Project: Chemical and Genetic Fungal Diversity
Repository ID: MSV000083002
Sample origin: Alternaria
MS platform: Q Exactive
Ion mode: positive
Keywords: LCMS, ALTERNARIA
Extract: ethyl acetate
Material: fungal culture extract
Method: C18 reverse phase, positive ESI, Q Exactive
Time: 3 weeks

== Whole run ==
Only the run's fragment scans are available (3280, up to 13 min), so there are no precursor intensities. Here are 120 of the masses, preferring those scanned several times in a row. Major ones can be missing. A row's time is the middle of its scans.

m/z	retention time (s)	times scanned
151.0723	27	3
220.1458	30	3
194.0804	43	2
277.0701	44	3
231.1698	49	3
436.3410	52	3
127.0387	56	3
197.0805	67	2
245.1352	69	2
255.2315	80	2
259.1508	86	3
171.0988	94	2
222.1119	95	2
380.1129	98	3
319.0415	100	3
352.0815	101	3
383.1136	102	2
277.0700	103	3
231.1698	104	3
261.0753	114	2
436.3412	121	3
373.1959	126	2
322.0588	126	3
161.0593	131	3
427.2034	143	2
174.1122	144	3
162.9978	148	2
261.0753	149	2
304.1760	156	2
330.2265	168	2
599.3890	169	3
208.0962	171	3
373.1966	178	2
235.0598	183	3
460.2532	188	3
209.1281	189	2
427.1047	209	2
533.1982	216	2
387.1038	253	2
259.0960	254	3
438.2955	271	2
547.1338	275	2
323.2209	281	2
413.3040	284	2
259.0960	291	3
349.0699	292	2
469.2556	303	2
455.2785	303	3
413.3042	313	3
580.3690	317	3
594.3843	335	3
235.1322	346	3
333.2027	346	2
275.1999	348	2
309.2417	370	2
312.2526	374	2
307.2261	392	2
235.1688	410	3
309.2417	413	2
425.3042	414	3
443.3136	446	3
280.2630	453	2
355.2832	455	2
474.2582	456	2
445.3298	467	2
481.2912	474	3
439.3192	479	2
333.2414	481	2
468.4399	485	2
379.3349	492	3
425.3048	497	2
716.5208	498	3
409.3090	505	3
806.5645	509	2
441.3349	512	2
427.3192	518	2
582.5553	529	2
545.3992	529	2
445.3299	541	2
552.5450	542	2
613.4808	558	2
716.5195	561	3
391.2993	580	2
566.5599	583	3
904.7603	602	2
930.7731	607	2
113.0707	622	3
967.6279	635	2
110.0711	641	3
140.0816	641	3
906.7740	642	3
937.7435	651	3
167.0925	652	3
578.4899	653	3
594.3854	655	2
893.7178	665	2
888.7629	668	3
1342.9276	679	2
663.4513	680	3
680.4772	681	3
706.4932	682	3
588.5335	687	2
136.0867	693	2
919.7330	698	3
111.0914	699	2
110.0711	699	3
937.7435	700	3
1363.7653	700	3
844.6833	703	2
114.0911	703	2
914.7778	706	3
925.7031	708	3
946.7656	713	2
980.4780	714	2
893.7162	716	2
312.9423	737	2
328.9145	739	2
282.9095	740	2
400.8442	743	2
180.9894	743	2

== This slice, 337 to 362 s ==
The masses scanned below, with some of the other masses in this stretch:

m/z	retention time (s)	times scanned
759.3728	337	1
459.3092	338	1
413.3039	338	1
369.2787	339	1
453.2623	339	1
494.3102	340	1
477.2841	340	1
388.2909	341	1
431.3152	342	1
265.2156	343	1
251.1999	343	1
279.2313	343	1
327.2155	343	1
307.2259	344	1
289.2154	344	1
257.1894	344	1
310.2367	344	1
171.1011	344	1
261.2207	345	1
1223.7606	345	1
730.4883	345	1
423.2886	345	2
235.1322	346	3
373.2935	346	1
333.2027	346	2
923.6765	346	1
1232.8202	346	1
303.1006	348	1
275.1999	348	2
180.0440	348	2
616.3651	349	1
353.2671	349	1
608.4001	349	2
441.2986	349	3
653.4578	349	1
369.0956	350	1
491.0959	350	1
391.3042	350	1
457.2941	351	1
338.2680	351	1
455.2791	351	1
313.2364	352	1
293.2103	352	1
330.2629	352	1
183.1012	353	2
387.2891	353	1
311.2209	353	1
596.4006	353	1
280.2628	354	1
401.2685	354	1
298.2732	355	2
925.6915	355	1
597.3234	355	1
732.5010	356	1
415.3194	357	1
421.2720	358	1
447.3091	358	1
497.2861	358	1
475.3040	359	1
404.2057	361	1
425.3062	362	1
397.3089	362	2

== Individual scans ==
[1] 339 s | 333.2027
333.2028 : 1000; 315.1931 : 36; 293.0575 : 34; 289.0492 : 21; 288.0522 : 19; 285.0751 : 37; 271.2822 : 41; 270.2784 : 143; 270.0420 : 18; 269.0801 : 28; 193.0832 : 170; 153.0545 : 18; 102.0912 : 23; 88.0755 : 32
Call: The ion is C18H30NaO4+. Another ion of the same compound would help confirm this.

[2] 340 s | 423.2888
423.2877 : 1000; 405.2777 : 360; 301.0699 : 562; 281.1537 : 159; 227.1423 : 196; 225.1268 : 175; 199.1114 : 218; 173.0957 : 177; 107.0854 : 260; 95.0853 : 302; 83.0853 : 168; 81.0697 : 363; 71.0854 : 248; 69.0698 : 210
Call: The ion is C28H39O3+.

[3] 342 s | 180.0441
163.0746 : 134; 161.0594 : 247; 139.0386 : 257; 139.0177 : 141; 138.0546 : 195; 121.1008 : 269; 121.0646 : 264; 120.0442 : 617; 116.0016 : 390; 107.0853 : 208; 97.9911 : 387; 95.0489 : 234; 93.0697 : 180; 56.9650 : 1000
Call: Unknown.

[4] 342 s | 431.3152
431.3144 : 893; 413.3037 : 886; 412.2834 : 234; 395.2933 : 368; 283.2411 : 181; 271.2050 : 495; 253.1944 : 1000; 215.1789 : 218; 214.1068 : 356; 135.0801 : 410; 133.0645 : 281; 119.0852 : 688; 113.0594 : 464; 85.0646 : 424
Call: The ion is C27H43O4+.

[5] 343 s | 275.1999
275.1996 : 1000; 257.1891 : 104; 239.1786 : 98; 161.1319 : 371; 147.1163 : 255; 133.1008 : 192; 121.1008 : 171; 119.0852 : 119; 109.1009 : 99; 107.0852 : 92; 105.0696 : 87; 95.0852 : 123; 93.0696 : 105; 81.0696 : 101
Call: The ion is C18H27O2+. Likely class: Fatty Acyls.

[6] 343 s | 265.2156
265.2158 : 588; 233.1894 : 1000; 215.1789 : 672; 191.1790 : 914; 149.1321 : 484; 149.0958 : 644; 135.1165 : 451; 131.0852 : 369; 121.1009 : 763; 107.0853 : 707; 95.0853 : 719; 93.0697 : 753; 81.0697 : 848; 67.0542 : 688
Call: The ion is C17H29O2+.

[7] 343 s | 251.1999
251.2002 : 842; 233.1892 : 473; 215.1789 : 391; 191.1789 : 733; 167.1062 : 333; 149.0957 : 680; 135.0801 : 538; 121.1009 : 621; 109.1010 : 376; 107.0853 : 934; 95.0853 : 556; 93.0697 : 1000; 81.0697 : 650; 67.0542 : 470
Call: Ion C16H27O2+, likely [M+H]+ of C16H26O2; structure open. Likely class: Fatty Acyls.

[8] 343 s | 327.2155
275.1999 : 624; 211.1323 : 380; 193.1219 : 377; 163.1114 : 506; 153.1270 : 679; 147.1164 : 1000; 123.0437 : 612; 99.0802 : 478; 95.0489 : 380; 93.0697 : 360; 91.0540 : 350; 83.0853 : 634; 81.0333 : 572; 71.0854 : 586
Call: Best ion formula, uncertain: C18H31O5+.

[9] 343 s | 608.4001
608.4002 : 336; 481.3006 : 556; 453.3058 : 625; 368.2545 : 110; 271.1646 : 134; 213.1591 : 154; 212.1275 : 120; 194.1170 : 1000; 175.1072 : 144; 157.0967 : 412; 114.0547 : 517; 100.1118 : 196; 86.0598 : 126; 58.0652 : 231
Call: The ion is C31H54N5O7+. Likely class: Peptidomimetics.

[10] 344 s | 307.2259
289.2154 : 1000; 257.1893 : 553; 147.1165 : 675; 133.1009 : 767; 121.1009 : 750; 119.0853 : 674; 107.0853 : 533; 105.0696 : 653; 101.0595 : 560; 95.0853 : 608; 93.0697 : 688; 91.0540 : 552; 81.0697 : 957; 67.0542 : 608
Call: The ion is C19H31O3+.

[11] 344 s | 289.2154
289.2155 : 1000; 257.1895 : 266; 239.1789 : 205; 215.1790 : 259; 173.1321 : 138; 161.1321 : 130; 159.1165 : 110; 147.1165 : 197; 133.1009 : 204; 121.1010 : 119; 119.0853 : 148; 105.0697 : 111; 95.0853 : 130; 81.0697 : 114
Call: The ion is C19H29O2+.

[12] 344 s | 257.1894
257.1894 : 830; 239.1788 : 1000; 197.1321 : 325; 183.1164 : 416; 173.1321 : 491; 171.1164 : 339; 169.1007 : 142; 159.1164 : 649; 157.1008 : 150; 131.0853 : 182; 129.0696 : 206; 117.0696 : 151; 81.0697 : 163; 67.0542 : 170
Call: The ion is C18H25O+.

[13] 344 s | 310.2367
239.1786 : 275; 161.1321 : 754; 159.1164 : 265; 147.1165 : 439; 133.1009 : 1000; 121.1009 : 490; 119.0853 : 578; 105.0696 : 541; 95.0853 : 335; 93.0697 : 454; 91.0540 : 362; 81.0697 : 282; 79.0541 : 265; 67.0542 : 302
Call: The ion is C18H32NO3+.

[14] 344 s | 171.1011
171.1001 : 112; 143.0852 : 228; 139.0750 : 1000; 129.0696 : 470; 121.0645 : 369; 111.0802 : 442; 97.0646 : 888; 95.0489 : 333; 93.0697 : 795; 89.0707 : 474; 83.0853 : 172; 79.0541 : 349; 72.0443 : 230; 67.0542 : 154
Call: The ion is C9H15O3+.

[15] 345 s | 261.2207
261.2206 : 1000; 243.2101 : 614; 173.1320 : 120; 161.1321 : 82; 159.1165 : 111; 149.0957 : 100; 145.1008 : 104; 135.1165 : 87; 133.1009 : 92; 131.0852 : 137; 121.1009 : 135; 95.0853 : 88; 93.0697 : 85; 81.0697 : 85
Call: The ion is C18H29O+. Likely class: Fatty Acyls.

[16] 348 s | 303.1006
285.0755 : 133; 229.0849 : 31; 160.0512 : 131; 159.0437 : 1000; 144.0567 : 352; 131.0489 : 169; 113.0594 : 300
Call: The ion is C20H15O3+.

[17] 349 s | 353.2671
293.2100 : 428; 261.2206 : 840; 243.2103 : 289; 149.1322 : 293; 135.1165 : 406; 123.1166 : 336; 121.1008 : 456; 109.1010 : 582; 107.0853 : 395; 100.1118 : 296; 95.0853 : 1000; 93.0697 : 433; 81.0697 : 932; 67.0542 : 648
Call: [M+H]+ of MG 18:3, C21H36O4.

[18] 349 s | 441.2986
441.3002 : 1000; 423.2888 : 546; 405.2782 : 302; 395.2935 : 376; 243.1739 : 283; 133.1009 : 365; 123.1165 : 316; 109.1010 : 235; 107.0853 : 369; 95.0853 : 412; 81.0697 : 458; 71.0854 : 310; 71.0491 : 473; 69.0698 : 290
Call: The ion is C28H41O4+.

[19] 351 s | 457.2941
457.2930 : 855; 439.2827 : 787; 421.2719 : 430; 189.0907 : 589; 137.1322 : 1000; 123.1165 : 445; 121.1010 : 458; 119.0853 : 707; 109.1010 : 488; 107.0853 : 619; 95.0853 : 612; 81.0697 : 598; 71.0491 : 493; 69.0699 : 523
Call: The ion is C28H41O5+.

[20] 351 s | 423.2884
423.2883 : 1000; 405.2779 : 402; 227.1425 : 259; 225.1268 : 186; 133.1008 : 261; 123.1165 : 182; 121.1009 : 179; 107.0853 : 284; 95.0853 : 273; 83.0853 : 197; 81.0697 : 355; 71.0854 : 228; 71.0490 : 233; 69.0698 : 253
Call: The ion is C28H39O3+.

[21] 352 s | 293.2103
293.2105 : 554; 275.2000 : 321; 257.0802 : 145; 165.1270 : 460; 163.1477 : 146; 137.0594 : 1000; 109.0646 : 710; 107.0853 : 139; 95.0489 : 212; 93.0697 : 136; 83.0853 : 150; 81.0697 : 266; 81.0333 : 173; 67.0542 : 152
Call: The ion is C18H29O3+. Possibly formed in the source.

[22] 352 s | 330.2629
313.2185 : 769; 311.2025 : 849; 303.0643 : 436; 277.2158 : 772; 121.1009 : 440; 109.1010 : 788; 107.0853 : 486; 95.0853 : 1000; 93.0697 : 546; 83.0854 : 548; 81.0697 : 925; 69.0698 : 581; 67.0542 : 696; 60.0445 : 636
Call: The ion is C18H36NO4+.

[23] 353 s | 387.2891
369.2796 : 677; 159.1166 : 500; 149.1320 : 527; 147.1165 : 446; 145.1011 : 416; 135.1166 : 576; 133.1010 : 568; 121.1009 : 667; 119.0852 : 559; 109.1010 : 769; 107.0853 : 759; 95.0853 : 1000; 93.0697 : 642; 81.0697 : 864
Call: The ion is C25H39O3+. Likely class: Prenol lipids.

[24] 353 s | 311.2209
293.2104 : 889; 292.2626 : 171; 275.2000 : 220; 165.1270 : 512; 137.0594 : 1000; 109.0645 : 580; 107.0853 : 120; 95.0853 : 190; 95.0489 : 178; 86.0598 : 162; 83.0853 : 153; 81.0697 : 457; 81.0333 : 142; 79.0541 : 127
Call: The ion is C18H31O4+.

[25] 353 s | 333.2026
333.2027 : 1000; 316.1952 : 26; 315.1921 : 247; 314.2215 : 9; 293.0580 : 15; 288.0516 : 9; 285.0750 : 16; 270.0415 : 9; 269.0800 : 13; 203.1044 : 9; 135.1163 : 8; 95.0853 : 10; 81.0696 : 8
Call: Ion C18H30NaO4+, likely [M+Na]+ of C18H30O4; structure open.

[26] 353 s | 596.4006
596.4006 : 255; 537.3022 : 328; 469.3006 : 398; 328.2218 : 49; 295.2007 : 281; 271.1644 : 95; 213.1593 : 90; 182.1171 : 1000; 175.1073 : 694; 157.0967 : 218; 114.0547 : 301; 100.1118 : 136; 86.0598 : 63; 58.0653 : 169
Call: Ion C30H54N5O7+, likely [M+H]+ of C30H53N5O7; structure open. Likely class: Peptidomimetics.

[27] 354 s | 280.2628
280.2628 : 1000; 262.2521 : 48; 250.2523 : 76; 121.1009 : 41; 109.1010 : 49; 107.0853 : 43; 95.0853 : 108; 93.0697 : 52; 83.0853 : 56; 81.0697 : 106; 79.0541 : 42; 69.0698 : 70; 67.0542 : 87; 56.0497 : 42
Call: The ion is C18H34NO+.

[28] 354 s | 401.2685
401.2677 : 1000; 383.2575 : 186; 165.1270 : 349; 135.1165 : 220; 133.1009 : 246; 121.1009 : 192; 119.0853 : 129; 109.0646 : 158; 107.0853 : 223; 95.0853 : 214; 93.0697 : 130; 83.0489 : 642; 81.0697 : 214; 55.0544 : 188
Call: Ion C25H37O4+, likely [M+H]+ of C25H36O4; structure open. Likely class: Prenol lipids.

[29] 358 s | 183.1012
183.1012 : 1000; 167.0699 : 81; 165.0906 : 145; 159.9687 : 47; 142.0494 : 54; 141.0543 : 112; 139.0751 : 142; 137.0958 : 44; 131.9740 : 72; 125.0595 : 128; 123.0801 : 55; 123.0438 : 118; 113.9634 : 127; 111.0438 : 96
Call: Ion C10H15O3+, likely [M+H]+ of C10H14O3; structure open.

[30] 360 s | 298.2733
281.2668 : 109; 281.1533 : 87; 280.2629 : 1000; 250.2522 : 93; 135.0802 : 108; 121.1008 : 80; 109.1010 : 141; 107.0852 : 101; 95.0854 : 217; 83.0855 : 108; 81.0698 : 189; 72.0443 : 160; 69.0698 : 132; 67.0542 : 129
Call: Ion C18H36NO2+, likely [M+H]+ of C18H35NO2; structure open.

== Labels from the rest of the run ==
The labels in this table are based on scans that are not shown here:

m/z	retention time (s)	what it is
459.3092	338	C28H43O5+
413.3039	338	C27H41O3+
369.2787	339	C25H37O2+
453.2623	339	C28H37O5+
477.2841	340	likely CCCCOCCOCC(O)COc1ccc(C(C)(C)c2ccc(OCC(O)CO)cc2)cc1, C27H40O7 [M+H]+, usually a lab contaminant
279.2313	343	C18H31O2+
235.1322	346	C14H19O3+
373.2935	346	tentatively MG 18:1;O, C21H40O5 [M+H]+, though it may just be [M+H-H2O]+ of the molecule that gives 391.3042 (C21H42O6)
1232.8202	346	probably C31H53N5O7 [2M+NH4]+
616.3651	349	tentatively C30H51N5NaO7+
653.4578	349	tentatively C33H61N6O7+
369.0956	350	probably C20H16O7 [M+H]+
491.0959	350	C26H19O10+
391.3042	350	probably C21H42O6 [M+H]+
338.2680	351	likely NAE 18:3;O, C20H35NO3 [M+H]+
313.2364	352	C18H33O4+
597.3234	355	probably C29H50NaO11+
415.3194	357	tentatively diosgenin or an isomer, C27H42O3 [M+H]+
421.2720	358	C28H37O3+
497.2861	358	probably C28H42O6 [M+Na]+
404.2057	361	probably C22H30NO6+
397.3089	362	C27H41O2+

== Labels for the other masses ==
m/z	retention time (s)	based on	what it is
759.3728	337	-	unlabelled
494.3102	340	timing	probably [M+NH4]+ of the molecule that gives 477.2841 (C27H40O7), usually a lab contaminant
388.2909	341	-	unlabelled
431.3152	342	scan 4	C27H43O4+
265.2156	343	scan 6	C17H29O2+
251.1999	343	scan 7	probably C16H26O2 [M+H]+
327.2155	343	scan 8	tentatively C18H31O5+
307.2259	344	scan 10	C19H31O3+
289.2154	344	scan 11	C19H29O2+
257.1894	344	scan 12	C18H25O+
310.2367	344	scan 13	C18H32NO3+
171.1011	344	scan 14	C9H15O3+
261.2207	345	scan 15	C18H29O+
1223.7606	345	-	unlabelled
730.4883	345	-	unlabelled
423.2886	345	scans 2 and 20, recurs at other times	C28H39O3+ (perhaps background, or a peak's tail)
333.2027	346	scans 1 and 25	probably C18H30O4 [M+Na]+
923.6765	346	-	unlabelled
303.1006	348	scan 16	C20H15O3+
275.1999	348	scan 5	C18H27O2+
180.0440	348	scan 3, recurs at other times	unlabelled (perhaps background, or a peak's tail)
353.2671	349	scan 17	MG 18:3, C21H36O4 [M+H]+
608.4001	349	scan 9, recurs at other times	C31H54N5O7+ (perhaps background, or a peak's tail)
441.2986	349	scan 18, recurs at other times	C28H41O4+ (perhaps background, or a peak's tail)
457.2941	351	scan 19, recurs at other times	C28H41O5+ (perhaps background, or a peak's tail)
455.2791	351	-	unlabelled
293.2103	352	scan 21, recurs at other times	C18H29O3+ (perhaps background, or a peak's tail)
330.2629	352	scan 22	C18H36NO4+
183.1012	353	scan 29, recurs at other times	probably C10H14O3 [M+H]+ (perhaps background, or a peak's tail)
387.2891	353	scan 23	C25H39O3+
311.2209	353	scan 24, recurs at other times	C18H31O4+ (perhaps background, or a peak's tail)
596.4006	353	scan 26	probably C30H53N5O7 [M+H]+
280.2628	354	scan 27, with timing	probably [M+H-H2O]+ of the molecule that gives 298.2732 (C18H35NO2)
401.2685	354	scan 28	probably C25H36O4 [M+H]+
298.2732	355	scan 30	probably C18H35NO2 [M+H]+
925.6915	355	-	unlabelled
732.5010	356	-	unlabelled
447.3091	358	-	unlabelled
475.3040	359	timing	probably [M+H]+ of the molecule that gives 497.2861 (C28H42O6)
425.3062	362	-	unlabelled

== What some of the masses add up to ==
- At 340 s, 2 masses probably come from one molecule, likely CCCCOCCOCC(O)COc1ccc(C(C)(C)c2ccc(OCC(O)CO)cc2)cc1 (C27H40O7), usually a lab contaminant: 477.2841 [M+H]+ and 494.3102 [M+NH4]+.
- At 355 s, 2 masses probably come from one molecule, C18H35NO2: 298.2732 [M+H]+ and 280.2628 [M+H-H2O]+.
- At 358 s, 2 masses probably come from one molecule, C28H42O6: 497.2861 [M+Na]+ and 475.3040 [M+H]+.